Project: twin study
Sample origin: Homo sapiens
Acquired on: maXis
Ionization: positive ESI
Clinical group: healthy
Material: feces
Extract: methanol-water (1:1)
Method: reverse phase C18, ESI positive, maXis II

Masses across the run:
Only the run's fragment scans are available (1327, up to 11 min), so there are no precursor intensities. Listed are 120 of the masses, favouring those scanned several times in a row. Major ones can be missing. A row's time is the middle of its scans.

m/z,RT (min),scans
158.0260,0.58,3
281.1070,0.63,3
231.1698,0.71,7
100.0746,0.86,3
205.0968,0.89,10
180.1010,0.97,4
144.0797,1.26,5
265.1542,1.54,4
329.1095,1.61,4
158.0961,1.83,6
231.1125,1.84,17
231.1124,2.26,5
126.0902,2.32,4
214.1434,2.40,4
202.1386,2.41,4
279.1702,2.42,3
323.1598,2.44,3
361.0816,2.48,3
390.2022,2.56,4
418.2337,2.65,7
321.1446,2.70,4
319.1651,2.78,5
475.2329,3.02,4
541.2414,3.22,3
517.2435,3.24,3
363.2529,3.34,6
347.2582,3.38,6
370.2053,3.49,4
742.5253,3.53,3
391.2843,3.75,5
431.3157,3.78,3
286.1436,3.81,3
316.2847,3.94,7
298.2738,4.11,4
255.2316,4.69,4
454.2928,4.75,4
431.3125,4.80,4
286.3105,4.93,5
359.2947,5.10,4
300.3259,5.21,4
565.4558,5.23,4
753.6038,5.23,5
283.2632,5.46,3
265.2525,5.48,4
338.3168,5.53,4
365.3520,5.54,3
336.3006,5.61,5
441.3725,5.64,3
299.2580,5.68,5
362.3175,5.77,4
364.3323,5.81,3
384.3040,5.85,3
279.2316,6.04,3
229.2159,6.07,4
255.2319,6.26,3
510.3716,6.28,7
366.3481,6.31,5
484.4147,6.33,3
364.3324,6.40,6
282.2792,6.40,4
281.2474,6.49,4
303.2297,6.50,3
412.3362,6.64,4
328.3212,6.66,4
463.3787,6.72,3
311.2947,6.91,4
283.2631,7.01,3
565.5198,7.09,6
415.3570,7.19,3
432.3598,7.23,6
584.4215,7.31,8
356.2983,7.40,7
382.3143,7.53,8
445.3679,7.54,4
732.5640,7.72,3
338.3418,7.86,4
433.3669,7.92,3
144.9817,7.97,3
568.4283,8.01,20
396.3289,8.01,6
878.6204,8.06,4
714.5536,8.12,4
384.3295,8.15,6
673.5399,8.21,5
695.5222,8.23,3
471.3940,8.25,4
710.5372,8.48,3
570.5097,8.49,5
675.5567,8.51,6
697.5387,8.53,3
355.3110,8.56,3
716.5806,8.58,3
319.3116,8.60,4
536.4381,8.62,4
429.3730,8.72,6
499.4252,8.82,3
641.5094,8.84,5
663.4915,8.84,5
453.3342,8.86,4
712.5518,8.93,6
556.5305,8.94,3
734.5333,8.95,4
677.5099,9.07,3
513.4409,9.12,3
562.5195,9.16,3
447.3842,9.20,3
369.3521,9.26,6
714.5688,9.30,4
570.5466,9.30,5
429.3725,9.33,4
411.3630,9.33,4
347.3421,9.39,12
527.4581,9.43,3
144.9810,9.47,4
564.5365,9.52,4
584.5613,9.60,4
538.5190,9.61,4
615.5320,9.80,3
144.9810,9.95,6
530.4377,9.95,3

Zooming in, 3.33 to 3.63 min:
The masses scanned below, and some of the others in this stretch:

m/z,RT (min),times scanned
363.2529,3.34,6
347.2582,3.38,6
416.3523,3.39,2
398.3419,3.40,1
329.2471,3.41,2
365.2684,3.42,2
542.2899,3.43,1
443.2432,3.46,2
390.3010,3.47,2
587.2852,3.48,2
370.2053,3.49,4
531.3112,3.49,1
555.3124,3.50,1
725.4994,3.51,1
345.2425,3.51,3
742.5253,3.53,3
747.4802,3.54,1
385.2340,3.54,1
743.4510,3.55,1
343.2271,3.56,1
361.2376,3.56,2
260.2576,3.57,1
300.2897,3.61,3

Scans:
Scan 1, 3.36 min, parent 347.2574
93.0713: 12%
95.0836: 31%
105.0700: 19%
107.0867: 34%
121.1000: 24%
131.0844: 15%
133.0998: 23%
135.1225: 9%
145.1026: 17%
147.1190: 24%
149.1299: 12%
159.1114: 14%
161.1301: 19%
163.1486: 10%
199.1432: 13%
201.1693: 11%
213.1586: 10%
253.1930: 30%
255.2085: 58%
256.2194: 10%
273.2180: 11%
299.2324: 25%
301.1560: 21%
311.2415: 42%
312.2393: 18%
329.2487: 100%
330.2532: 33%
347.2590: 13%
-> Composition C22H35O3+; not identified further.

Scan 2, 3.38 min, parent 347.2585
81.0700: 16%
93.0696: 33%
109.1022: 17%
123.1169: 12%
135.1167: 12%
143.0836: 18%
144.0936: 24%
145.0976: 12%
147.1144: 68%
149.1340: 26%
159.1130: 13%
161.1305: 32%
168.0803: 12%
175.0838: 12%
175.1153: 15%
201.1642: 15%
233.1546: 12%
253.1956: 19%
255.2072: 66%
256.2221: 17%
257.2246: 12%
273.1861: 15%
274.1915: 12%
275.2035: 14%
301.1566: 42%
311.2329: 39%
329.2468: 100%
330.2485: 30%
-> Tentative composition C22H35O3+. Some main peaks are unassigned, so the spectrum may be mixed.

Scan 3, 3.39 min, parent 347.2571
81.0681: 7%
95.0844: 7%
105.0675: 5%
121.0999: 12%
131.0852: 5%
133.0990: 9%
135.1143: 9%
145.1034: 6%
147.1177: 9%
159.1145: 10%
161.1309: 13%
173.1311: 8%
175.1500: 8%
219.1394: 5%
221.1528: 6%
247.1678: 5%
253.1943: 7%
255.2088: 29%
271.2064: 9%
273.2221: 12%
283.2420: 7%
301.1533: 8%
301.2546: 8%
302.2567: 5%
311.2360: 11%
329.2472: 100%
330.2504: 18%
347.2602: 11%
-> Composition C22H35O3+; not identified further.
Possible structures for C22H34O3 [M+H]+ (probability): Androstanolone propionate, CCC(=O)OC1CCC2C3CCC4CC(=O)CCC4(C)C3CCC12C, p=0.11; CC1C(=O)OC2CC3C4CCC5CC(O)CCC5(C)C4CCC3(C)C21, p=0.10; not listed, p=0.79
Fragment ions: 347.2602: C22H35O3+ precursor; 329.2472: C22H33O2+ (loss of H2O); 311.2360: C22H31O+ (loss of 2 H2O); 255.2088: C19H27+ (loss of C3H8O3); 253.1943: C19H25+; 247.1678: C16H23O2+; 221.1528: C14H21O2+; 173.1311: C13H17+; 161.1309: C12H17+; 131.0852: C10H11+; 121.0999: C9H13+; 95.0844: C7H11+

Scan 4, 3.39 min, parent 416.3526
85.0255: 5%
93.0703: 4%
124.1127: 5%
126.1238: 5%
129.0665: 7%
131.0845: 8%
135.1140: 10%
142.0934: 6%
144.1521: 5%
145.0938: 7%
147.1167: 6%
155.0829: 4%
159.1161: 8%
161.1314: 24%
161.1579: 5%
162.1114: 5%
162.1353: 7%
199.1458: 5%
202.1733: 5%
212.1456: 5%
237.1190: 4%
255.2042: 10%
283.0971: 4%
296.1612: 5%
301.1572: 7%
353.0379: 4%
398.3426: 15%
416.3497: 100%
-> Tentatively Tomatidine, CC1CCC2(NC1)OC1CC3C4CCC5CC(O)CCC5(C)C4CCC3(C)C1C2C (C27H45NO2, [M+H]+).

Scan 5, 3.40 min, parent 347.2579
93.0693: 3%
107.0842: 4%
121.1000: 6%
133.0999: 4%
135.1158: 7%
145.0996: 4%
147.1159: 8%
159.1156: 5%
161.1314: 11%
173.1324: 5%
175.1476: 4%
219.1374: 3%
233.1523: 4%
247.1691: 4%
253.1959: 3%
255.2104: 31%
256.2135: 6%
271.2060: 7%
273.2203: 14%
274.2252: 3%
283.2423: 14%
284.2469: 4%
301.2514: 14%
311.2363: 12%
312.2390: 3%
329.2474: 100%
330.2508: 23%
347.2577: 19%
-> Composition C22H35O3+; not identified further.

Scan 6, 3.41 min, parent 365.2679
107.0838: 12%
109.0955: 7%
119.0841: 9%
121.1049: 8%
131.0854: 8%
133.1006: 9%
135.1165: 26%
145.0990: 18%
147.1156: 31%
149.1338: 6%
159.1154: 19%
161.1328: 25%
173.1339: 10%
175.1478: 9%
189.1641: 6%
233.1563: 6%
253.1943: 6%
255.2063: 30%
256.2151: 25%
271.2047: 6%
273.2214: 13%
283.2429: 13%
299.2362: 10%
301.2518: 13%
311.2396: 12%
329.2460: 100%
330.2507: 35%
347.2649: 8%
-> Composition C22H37O4+; not identified further.
Possible structures for C22H36O4 [M+H]+ (probability): Dinordeoxycholic acid, CC(C(=O)O)C1CCC2C3CCC4CC(O)CCC4(C)C3CC(O)C12C, p=0.14; CC(=O)C1(O)C(C)CC2C3CCC4CC(O)CCC4(C)C3C(O)CC21C, p=0.07; CC1CC2C(C(O)CC3CC(O)CCC32C)C2CCC(C(C)C(=O)O)C12, p=0.04; not listed, p=0.75
Fragment ions: 329.2460: C22H33O2+ (loss of 2 H2O); 301.2518: C21H33O+ (loss of CH2O2 + H2O); 299.2362: C21H31O+; 271.2047: C19H27O+; 253.1943: C19H25+; 175.1478: C13H19+; 159.1154: C12H15+; 147.1156: C11H15+; 135.1165: C10H15+; 133.1006: C10H13+; 131.0854: C10H11+; 119.0841: C9H11+

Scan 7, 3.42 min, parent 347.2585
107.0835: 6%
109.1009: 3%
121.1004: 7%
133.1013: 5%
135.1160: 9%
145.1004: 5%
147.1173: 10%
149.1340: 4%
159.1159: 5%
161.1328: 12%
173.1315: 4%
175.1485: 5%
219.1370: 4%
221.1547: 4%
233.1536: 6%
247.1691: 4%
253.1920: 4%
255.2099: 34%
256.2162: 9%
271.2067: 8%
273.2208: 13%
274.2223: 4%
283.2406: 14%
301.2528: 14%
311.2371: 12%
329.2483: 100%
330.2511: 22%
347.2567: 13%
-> Composition C22H35O3+; not identified further. Another ion of the same compound would help confirm this.

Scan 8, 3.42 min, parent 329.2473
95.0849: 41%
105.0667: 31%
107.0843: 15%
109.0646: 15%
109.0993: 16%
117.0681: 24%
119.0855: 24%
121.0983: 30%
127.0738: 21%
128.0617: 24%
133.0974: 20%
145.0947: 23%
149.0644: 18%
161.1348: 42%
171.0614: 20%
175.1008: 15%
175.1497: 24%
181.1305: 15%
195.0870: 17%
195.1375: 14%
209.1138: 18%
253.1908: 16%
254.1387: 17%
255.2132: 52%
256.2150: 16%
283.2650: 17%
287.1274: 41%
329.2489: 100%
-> Small ions: 119.0855 C9H11+, 109.0646 C7H9O+, 107.0843 C8H11+, 95.0849 C7H11+.

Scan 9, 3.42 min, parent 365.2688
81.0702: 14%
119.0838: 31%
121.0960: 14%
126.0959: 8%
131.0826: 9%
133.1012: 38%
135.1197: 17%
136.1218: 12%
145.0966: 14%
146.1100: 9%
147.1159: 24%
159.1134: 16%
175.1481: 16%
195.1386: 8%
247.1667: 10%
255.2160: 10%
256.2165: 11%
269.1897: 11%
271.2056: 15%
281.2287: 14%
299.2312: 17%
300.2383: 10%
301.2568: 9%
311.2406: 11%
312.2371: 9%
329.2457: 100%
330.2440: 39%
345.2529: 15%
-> Ion C22H37O4+, likely [M+H]+ of C22H36O4; structure open.
Fragment ions: 329.2457: C22H33O2+ (loss of 2 H2O); 269.1897: C19H25O+; 256.2165: C19H28+•; 247.1667: C16H23O2+; 175.1481: C13H19+; 147.1159: C11H15+; 133.1012: C10H13+; 81.0702: C6H9+

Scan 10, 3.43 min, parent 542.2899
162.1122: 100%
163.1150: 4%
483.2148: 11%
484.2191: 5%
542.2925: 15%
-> Losses from the precursor: C3H9N to 483.2148. Small ions: 162.1122 C7H16NO3+.

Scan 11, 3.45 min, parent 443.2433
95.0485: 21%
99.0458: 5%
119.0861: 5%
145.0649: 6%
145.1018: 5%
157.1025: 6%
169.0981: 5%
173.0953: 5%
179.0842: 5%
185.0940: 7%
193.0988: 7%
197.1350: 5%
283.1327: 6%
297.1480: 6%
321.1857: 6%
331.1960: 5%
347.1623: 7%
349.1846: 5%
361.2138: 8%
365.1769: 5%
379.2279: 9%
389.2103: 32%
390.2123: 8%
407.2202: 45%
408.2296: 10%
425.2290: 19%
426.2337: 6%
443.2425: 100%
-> Ion C26H35O6+, likely [M+H]+ of C26H34O6; structure open.
Fragment ions: 443.2425: C26H35O6+ precursor; 425.2290: C26H33O5+ (loss of H2O); 407.2202: C26H31O4+ (loss of 2 H2O); 389.2103: C26H29O3+ (loss of 3 H2O); 361.2138: C25H29O2+; 347.1623: C23H23O3+; 297.1480: C19H21O3+; 179.0842: C14H11+; 173.0953: C12H13O+; 145.0649: C10H9O+; 95.0485: C6H7O+

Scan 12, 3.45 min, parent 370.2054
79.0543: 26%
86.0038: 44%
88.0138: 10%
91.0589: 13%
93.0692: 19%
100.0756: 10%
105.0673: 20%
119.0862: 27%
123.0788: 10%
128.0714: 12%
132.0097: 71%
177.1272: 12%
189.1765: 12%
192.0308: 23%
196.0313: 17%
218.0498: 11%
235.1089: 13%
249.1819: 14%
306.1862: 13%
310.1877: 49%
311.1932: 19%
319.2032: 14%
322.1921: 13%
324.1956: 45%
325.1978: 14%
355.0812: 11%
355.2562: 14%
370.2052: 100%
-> Small ions: 100.0756 C5H10NO+, 93.0692 C7H9+, 79.0543 C6H7+.

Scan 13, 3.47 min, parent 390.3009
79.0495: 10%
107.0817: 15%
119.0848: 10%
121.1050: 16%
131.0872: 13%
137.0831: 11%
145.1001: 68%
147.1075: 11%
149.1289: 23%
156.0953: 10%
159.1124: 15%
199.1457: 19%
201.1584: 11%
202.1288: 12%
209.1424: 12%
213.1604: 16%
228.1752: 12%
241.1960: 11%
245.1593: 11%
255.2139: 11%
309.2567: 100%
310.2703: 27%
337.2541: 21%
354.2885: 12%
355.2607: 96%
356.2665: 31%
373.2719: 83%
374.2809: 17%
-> Composition C24H40NO3+; not identified further.
Fragment ions: 374.2809: C24H38O3+•; 373.2719: C24H37O3+ (loss of NH3); 355.2607: C24H35O2+ (loss of H2O + NH3); 309.2567: C23H33+; 145.1001: C11H13+; 137.0831: C8H11NO+•; 119.0848: C9H11+

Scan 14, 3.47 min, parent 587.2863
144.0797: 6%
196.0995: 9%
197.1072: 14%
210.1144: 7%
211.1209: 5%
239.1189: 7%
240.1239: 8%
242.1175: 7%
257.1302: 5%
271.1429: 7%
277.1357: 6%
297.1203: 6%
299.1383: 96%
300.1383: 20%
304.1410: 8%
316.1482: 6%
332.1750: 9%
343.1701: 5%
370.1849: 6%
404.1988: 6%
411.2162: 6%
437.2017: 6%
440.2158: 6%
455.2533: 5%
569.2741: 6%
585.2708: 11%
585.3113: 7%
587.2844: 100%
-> Tentative composition C33H39N4O6+.
Fragment ions: 587.2844: C33H39N4O6+ precursor; 569.2741: C33H37N4O5+ (loss of H2O); 440.2158: C24H30N3O5+; 404.1988: C29H26NO+; 316.1482: C13H22N3O6+; 299.1383: C17H19N2O3+; 297.1203: C17H17N2O3+; 271.1429: C16H19N2O2+; 257.1302: C20H17+; 211.1209: C14H15N2+; 144.0797: C10H10N+

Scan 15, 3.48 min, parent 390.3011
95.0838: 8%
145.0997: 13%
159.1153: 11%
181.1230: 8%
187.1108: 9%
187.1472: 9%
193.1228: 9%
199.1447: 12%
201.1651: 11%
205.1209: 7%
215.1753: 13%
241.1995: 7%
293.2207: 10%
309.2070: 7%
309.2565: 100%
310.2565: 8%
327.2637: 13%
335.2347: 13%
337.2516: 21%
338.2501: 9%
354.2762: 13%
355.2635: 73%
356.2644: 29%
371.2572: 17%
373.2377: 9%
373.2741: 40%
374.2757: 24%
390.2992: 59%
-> Tentative composition C24H40NO3+. A better scan would help confirm this.

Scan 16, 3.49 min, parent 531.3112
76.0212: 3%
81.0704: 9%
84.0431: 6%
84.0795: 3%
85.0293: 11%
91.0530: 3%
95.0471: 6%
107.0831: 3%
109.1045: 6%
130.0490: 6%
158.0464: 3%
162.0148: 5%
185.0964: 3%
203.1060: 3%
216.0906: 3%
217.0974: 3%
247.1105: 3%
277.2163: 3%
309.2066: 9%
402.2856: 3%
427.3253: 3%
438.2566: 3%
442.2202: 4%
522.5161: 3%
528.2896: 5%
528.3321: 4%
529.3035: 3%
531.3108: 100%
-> Small ions: 130.0490 C5H8NO3+, 91.0530 C7H7+, 84.0795 C5H10N+, 84.0431 C4H6NO+.

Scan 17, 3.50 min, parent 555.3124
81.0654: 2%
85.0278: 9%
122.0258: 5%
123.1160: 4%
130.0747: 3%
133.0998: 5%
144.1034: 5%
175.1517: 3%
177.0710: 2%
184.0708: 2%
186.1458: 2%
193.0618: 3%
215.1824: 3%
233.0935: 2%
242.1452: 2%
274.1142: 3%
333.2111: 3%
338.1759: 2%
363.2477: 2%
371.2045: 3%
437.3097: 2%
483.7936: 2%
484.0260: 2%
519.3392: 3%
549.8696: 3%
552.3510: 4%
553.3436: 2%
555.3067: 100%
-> Small ions: 133.0998 C10H13+, 123.1160 C9H15+, 85.0278 C4H5O2+.

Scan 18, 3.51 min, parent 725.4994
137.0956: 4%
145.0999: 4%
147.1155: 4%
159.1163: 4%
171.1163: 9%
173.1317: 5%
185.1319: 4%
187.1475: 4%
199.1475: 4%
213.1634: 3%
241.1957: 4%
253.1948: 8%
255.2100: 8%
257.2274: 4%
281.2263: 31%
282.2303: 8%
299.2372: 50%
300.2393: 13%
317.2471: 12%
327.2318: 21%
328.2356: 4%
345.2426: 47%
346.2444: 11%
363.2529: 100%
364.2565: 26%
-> Tentative composition C44H69O8+. Another ion of the same compound would help confirm this.

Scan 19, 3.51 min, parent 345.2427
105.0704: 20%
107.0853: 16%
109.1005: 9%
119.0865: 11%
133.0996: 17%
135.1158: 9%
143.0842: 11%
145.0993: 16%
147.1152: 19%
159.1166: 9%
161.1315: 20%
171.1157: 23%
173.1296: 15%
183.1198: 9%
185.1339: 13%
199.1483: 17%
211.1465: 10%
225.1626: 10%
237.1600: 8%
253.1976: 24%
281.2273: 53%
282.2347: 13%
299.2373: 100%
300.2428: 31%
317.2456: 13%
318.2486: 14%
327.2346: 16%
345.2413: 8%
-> Composition C22H33O3+; not identified further. A better scan would help confirm this.

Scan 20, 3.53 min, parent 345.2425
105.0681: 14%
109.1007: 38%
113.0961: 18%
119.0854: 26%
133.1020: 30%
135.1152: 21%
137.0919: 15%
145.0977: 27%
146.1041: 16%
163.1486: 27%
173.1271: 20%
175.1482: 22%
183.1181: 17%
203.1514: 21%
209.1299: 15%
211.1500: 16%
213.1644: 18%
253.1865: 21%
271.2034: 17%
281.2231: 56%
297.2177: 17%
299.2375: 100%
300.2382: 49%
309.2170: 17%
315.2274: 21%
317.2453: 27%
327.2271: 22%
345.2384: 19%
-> Composition C22H33O3+; not identified further.

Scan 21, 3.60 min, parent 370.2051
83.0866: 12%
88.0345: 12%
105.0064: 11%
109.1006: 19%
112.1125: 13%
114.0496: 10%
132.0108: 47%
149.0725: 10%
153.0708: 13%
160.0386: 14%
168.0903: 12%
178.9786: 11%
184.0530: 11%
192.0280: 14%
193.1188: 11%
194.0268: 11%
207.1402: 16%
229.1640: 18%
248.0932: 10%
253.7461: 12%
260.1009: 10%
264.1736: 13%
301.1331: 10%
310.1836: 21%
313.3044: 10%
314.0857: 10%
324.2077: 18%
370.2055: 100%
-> Losses from the precursor: C2H4O2 to 310.1836. Small ions: 109.1006 C8H13+.

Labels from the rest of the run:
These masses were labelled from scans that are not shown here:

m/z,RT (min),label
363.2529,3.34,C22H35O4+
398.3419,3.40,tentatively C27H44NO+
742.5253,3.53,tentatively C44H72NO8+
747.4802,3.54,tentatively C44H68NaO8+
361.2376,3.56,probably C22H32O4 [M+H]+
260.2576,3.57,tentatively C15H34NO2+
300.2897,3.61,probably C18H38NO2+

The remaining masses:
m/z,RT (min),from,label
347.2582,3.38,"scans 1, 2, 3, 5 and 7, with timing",probably [M+H-H2O]+ of the molecule that gives 365.2684 (C22H36O4)
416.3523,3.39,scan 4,"tentatively Tomatidine, C27H45NO2 [M+H]+"
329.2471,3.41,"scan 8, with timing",probably [M+H-2H2O]+ of the molecule that gives 365.2684 (C22H36O4)
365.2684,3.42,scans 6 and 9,probably C22H36O4 [M+H]+
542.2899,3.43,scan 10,unknown
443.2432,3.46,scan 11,probably C26H34O6 [M+H]+
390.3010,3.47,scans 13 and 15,C24H40NO3+
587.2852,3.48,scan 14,tentatively C33H39N4O6+
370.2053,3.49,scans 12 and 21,unknown
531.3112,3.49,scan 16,unknown
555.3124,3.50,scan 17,unknown
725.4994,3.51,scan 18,tentatively C44H69O8+
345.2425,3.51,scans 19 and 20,probably C22H33O3+
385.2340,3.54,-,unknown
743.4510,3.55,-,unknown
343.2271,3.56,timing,probably [M+H-H2O]+ of the molecule that gives 361.2376 (C22H32O4)

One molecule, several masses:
- At 3.42 min, 3 masses probably come from one molecule, C22H36O4: 365.2684 [M+H]+, 347.2582 [M+H-H2O]+ and 329.2471 [M+H-2H2O]+.
- At 3.56 min, 2 masses probably come from one molecule, C22H32O4: 361.2376 [M+H]+ and 343.2271 [M+H-H2O]+.